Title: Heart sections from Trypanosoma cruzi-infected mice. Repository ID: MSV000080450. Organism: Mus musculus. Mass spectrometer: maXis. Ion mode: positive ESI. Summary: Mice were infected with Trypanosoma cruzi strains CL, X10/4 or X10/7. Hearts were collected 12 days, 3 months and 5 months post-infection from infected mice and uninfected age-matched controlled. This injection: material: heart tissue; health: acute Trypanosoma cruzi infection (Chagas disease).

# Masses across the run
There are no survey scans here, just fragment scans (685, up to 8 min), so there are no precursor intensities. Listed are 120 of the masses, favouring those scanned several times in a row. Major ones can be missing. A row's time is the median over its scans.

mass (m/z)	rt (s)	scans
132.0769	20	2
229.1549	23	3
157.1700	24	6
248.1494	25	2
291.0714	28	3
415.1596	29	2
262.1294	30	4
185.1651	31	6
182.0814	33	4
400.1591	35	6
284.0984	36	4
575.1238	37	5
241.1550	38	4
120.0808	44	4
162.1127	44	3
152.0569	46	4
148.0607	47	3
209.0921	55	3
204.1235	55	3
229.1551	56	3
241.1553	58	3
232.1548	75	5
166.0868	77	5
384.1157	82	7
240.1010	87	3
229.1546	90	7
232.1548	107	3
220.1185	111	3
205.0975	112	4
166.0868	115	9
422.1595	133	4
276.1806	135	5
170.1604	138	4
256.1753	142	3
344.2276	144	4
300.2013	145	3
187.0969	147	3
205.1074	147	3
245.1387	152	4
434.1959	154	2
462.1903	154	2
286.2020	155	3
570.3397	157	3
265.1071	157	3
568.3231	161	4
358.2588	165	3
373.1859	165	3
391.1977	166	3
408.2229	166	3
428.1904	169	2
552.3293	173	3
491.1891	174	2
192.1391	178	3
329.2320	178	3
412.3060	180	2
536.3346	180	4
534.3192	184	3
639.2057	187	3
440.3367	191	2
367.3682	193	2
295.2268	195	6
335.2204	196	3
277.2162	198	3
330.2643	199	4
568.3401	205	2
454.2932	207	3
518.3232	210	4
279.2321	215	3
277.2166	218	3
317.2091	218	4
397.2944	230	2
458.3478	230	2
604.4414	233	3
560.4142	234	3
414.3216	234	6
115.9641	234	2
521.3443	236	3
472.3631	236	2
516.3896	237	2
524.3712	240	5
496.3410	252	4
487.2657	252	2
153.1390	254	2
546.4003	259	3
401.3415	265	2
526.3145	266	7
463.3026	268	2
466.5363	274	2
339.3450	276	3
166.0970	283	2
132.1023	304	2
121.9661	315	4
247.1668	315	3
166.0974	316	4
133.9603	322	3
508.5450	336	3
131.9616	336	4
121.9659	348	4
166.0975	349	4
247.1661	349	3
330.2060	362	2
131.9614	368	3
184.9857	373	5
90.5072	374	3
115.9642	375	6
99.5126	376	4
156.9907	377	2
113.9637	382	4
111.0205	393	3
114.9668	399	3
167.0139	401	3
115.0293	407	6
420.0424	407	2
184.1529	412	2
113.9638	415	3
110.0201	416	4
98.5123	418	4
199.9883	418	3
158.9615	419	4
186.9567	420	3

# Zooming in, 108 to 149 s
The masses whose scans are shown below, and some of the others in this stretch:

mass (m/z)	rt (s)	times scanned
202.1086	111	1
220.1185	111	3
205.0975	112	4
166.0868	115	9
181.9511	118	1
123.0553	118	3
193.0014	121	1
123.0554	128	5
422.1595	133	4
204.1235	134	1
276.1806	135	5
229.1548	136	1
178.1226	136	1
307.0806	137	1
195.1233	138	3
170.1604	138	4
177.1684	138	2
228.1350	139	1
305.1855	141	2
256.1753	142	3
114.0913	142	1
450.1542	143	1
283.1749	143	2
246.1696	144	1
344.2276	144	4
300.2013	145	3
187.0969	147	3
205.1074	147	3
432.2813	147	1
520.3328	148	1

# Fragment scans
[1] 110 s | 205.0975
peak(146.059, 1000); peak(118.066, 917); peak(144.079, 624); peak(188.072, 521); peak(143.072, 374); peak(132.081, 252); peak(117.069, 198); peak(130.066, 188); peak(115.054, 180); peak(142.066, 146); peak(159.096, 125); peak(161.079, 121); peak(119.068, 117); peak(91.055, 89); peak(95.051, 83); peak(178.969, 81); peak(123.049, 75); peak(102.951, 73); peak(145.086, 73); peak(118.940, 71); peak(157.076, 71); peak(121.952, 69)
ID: Tentative: Tryptophan (C11H12N2O2, [M+H]+), c1ccc2c(CC(N)C(=O)O)c[nH]c2c1, or a close isomer. Compound class: Indoles and derivatives.

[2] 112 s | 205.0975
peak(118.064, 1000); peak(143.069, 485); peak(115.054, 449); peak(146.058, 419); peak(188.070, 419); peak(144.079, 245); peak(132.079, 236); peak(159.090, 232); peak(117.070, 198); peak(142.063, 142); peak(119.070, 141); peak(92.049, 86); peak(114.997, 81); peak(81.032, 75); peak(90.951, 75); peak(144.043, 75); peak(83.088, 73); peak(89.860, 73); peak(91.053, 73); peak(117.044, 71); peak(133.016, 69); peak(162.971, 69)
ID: Ion formula C11H13N2O2+; adduct and structure open. Estimated probability 0.92.
Ranked candidates for C11H12N2O2 [M+H]+: Tryptophan, NC(Cc1c[nH]c2ccccc12)C(=O)O: 0.22; something else: 0.78

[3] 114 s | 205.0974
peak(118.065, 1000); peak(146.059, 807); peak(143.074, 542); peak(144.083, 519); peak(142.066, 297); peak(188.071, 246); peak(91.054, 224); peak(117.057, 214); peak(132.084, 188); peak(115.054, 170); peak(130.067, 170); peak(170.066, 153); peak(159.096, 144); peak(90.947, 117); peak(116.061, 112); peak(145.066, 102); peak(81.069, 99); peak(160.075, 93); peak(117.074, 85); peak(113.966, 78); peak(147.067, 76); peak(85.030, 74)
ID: Formula C11H12N2O2, ion [M+H]+. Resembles Tryptophan (NC(Cc1c[nH]c2ccccc12)C(=O)O) but not peak for peak; possibly an isomer. Compound class: Organoheterocyclic compounds / Indoles and derivatives.

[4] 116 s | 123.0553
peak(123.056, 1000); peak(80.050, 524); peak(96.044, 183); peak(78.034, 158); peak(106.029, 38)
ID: Ion formula C6H7N2O+; adduct and structure open. Estimated probability 1.00. Class: Pyridines and derivatives.

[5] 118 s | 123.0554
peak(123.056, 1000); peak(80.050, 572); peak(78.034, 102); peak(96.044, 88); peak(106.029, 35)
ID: Ion formula C6H7N2O+; adduct and structure open. Estimated probability 1.00. Class: Pyridines and derivatives.

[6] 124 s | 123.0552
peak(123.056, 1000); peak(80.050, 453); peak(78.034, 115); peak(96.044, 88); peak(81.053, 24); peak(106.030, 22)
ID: Best structure, with high confidence: Nicotinamide, NC(=O)c1cccnc1 (C6H6N2O, [M+H]+). Estimated probability 0.91. Class: Pyridines and derivatives.
Ranked candidates for C6H6N2O [M+H]+: Nicotinamide, NC(=O)c1cccnc1: 0.91; something else: 0.09

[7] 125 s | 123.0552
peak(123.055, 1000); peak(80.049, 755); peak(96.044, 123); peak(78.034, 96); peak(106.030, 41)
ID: Best structure, with high confidence: Nicotinamide, NC(=O)c1cccnc1 (C6H6N2O, [M+H]+). Estimated probability 0.91. Class: Pyridines and derivatives.
Ranked candidates for C6H6N2O [M+H]+: Nicotinamide, NC(=O)c1cccnc1: 0.91; something else: 0.09

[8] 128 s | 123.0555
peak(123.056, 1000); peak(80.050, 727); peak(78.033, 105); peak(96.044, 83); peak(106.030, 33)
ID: Best structure, with high confidence: Nicotinamide, NC(=O)c1cccnc1 (C6H6N2O, [M+H]+). Estimated probability 0.91. Class: Pyridines and derivatives.
Ranked candidates for C6H6N2O [M+H]+: Nicotinamide, NC(=O)c1cccnc1: 0.91; something else: 0.09

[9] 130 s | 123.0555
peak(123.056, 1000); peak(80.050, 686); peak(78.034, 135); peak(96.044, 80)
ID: Best structure, with high confidence: Nicotinamide, NC(=O)c1cccnc1 (C6H6N2O, [M+H]+). Estimated probability 0.91. Class: Pyridines and derivatives.
Ranked candidates for C6H6N2O [M+H]+: Nicotinamide, NC(=O)c1cccnc1: 0.91; something else: 0.09

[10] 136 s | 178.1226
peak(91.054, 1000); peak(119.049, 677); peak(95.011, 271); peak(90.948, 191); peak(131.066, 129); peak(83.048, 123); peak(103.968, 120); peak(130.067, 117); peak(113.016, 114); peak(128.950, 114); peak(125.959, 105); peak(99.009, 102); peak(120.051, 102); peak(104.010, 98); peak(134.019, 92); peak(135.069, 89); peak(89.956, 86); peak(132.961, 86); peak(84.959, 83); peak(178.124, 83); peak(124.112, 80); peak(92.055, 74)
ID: Precursor loses C3H9N to 119.049. Ion formula probably C11H16NO+. Estimated probability 0.80.

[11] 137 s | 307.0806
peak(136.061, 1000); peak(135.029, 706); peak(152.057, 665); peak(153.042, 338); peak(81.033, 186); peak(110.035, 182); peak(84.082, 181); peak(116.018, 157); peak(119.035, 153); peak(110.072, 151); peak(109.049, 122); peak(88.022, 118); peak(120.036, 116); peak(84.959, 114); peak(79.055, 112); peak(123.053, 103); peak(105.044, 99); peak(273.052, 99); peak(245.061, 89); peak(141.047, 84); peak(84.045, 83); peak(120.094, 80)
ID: Fragments with one fitting formula: 84.082 C5H10N+, 84.045 C4H6NO+, 79.055 C6H7+. Commonly read as 84.082 (lysine or pipecolate immonium), though other structures fit.

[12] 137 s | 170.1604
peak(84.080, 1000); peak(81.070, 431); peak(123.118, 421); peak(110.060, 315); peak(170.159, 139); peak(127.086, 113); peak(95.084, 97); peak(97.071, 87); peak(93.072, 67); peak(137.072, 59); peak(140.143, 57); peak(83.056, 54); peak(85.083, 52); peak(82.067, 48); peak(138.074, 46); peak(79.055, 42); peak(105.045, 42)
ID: Unknown.

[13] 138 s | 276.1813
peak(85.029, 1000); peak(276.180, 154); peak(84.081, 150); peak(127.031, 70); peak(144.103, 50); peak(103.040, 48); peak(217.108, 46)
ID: Fragments are those of a acylcarnitine. Mass fits CAR 6:0;O, C13H25NO5, as [M+H]+. Only the carbons, unsaturation and extra oxygens of the chain are known.

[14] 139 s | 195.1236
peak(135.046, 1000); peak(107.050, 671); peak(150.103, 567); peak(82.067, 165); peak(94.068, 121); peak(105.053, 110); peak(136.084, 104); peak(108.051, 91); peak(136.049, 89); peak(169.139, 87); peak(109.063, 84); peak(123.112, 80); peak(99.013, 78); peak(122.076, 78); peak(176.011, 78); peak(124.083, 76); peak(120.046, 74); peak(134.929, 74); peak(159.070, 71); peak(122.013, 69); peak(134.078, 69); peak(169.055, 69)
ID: Precursor loses CH3NO to 150.103.

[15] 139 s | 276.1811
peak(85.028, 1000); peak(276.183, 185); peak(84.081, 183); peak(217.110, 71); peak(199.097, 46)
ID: Likely formula C13H25NO5 ([M+H]+, ion C13H26NO5+). Estimated probability 0.88.

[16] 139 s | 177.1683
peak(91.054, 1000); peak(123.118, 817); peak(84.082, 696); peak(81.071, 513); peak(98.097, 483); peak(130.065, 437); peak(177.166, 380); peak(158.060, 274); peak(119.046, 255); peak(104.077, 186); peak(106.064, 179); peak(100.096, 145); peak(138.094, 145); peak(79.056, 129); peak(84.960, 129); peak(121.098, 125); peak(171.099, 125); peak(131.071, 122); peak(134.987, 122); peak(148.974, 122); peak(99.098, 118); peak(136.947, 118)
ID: Not annotated.

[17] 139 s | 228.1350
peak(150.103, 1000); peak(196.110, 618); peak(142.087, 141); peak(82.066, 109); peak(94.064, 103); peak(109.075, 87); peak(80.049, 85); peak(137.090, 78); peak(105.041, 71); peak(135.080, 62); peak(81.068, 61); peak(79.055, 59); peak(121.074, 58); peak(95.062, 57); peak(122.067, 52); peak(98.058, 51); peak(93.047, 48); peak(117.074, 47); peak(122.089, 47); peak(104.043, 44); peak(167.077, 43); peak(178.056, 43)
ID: Precursor loses CH4O to 196.110. Ion formula probably C10H18N3O3+. A better scan would help confirm this. Estimated probability 0.69.

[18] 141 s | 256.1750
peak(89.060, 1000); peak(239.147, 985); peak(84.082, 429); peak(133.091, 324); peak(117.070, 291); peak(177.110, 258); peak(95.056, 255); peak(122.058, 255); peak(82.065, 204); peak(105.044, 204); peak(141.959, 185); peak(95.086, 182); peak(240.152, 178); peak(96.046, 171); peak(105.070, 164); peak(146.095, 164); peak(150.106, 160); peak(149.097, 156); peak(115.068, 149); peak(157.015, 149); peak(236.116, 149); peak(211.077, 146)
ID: Precursor loses NH3 to 239.147. Fragments with one fitting formula: 96.046 C5H6NO+, 95.086 C7H11+, 84.082 C5H10N+. Commonly read as 84.082 (lysine or pipecolate immonium), though other structures fit.

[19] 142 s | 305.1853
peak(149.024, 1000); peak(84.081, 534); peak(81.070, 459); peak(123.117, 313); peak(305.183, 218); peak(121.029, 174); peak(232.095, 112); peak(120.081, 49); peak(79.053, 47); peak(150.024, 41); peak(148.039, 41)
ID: Likely formula C17H24N2O3 ([M+H]+, ion C17H25N2O3+). Estimated probability 0.86.
Ranked candidates for C17H24N2O3 [M+H]+: CC1(C)CC(NC(=O)c2ccccc2C(=O)O)CC(C)(C)N1: 0.22; CC1(C)CC(NC(=O)c2ccc3c(c2)OCO3)CC(C)(C)N1: 0.05; something else: 0.73

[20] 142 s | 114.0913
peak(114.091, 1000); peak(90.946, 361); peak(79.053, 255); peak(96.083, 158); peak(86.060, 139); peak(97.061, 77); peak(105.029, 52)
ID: Precursor loses C2H4 to 86.060, H2O + NH3 to 79.053. Ion formula C6H12NO+; adduct and structure open. A better scan would help confirm this.

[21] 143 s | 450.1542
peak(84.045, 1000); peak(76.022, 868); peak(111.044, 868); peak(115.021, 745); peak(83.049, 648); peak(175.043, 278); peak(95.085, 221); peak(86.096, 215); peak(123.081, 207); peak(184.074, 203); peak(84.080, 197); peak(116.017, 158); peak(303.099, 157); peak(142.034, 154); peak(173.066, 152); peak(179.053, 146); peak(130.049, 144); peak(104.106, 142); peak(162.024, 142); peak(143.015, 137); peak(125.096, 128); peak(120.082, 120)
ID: Likely formula C17H27N3O9S ([M+H]+, ion C17H28N3O9S+). Estimated probability 0.90. Class: Carboxylic acids and derivatives.

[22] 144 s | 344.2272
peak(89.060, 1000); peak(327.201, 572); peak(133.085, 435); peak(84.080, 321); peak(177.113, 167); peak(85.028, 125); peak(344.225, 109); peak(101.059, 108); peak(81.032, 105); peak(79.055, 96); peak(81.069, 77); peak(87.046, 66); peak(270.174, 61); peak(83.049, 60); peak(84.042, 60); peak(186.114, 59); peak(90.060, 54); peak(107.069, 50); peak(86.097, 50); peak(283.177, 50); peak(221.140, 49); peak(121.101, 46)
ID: Ion formula C14H34NO8+; adduct and structure open. Estimated probability 1.00. Class: Organooxygen compounds.

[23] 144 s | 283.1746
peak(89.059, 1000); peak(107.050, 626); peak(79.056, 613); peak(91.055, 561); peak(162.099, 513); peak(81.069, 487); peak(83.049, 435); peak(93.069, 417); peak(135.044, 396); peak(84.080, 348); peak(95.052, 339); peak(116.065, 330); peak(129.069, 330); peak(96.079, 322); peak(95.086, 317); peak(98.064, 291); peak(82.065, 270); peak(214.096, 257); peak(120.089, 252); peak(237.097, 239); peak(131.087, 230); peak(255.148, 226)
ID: Fragments with one fitting formula: 95.086 C7H11+, 89.059 C4H9O2+, 84.080 C5H10N+, 82.065 C5H8N+. Commonly read as 89.059 (polyethylene glycol unit), 84.080 (lysine or pipecolate immonium), though other structures fit.

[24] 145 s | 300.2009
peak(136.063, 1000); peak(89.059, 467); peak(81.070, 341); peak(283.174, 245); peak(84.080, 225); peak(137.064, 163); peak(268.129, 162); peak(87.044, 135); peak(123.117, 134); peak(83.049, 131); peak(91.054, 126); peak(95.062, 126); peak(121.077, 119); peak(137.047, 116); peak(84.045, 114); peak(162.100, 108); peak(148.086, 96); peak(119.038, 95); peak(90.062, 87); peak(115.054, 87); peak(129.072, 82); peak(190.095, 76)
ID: Precursor loses NH3 to 283.174. Fragments with one fitting formula: 123.117 C9H15+, 89.059 C4H9O2+, 87.044 C4H7O2+, 84.080 C5H10N+, 81.070 C6H9+. Commonly read as 89.059 (polyethylene glycol unit), 84.080 (lysine or pipecolate immonium), though other structures fit.

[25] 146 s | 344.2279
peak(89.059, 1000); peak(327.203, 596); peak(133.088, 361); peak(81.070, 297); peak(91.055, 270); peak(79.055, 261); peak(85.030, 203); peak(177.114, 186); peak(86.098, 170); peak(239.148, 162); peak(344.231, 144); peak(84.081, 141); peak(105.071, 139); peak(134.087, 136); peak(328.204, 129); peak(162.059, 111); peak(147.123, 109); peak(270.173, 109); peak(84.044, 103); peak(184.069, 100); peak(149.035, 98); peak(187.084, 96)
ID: Ion formula probably C14H34NO8+. Estimated probability 0.88.

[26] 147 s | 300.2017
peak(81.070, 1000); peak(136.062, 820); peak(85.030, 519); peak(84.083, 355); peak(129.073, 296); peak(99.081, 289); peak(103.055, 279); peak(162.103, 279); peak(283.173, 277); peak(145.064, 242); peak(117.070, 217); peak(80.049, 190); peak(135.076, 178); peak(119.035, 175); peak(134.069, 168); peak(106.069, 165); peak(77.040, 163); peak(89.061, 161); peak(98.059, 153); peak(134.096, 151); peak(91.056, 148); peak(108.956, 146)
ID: Precursor loses NH3 to 283.173. Fragments with one fitting formula: 117.070 C9H9+, 89.061 C4H9O2+, 81.070 C6H9+. Commonly read as 89.061 (polyethylene glycol unit), though other structures fit.

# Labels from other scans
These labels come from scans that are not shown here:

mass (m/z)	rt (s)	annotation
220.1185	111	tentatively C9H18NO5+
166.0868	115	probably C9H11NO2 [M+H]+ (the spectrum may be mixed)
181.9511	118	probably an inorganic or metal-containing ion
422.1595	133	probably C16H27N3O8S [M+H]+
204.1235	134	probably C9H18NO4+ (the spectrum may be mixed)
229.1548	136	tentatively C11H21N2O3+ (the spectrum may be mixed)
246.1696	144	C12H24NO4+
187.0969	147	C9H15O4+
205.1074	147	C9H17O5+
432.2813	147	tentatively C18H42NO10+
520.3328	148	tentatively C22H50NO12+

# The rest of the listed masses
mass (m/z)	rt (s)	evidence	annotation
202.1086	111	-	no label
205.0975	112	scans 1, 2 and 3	tentatively Tryptophan or an isomer, C11H12N2O2 [M+H]+
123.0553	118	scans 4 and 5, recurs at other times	C6H7N2O+ (perhaps background, or a peak's tail)
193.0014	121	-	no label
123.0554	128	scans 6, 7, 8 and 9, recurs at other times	Nicotinamide, C6H6N2O [M+H]+ (perhaps background, or a peak's tail)
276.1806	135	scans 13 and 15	CAR 6:0;O, C13H25NO5 [M+H]+
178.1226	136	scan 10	tentatively C11H16NO+
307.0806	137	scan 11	no label
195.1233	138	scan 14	no label
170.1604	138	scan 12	no label
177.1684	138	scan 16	no label
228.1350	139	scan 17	tentatively C10H18N3O3+
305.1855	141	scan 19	probably C17H24N2O3 [M+H]+
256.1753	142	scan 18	no label
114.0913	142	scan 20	probably C6H12NO+
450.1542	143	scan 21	probably C17H27N3O9S [M+H]+
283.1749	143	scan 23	no label
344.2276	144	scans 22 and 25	C14H34NO8+
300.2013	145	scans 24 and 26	no label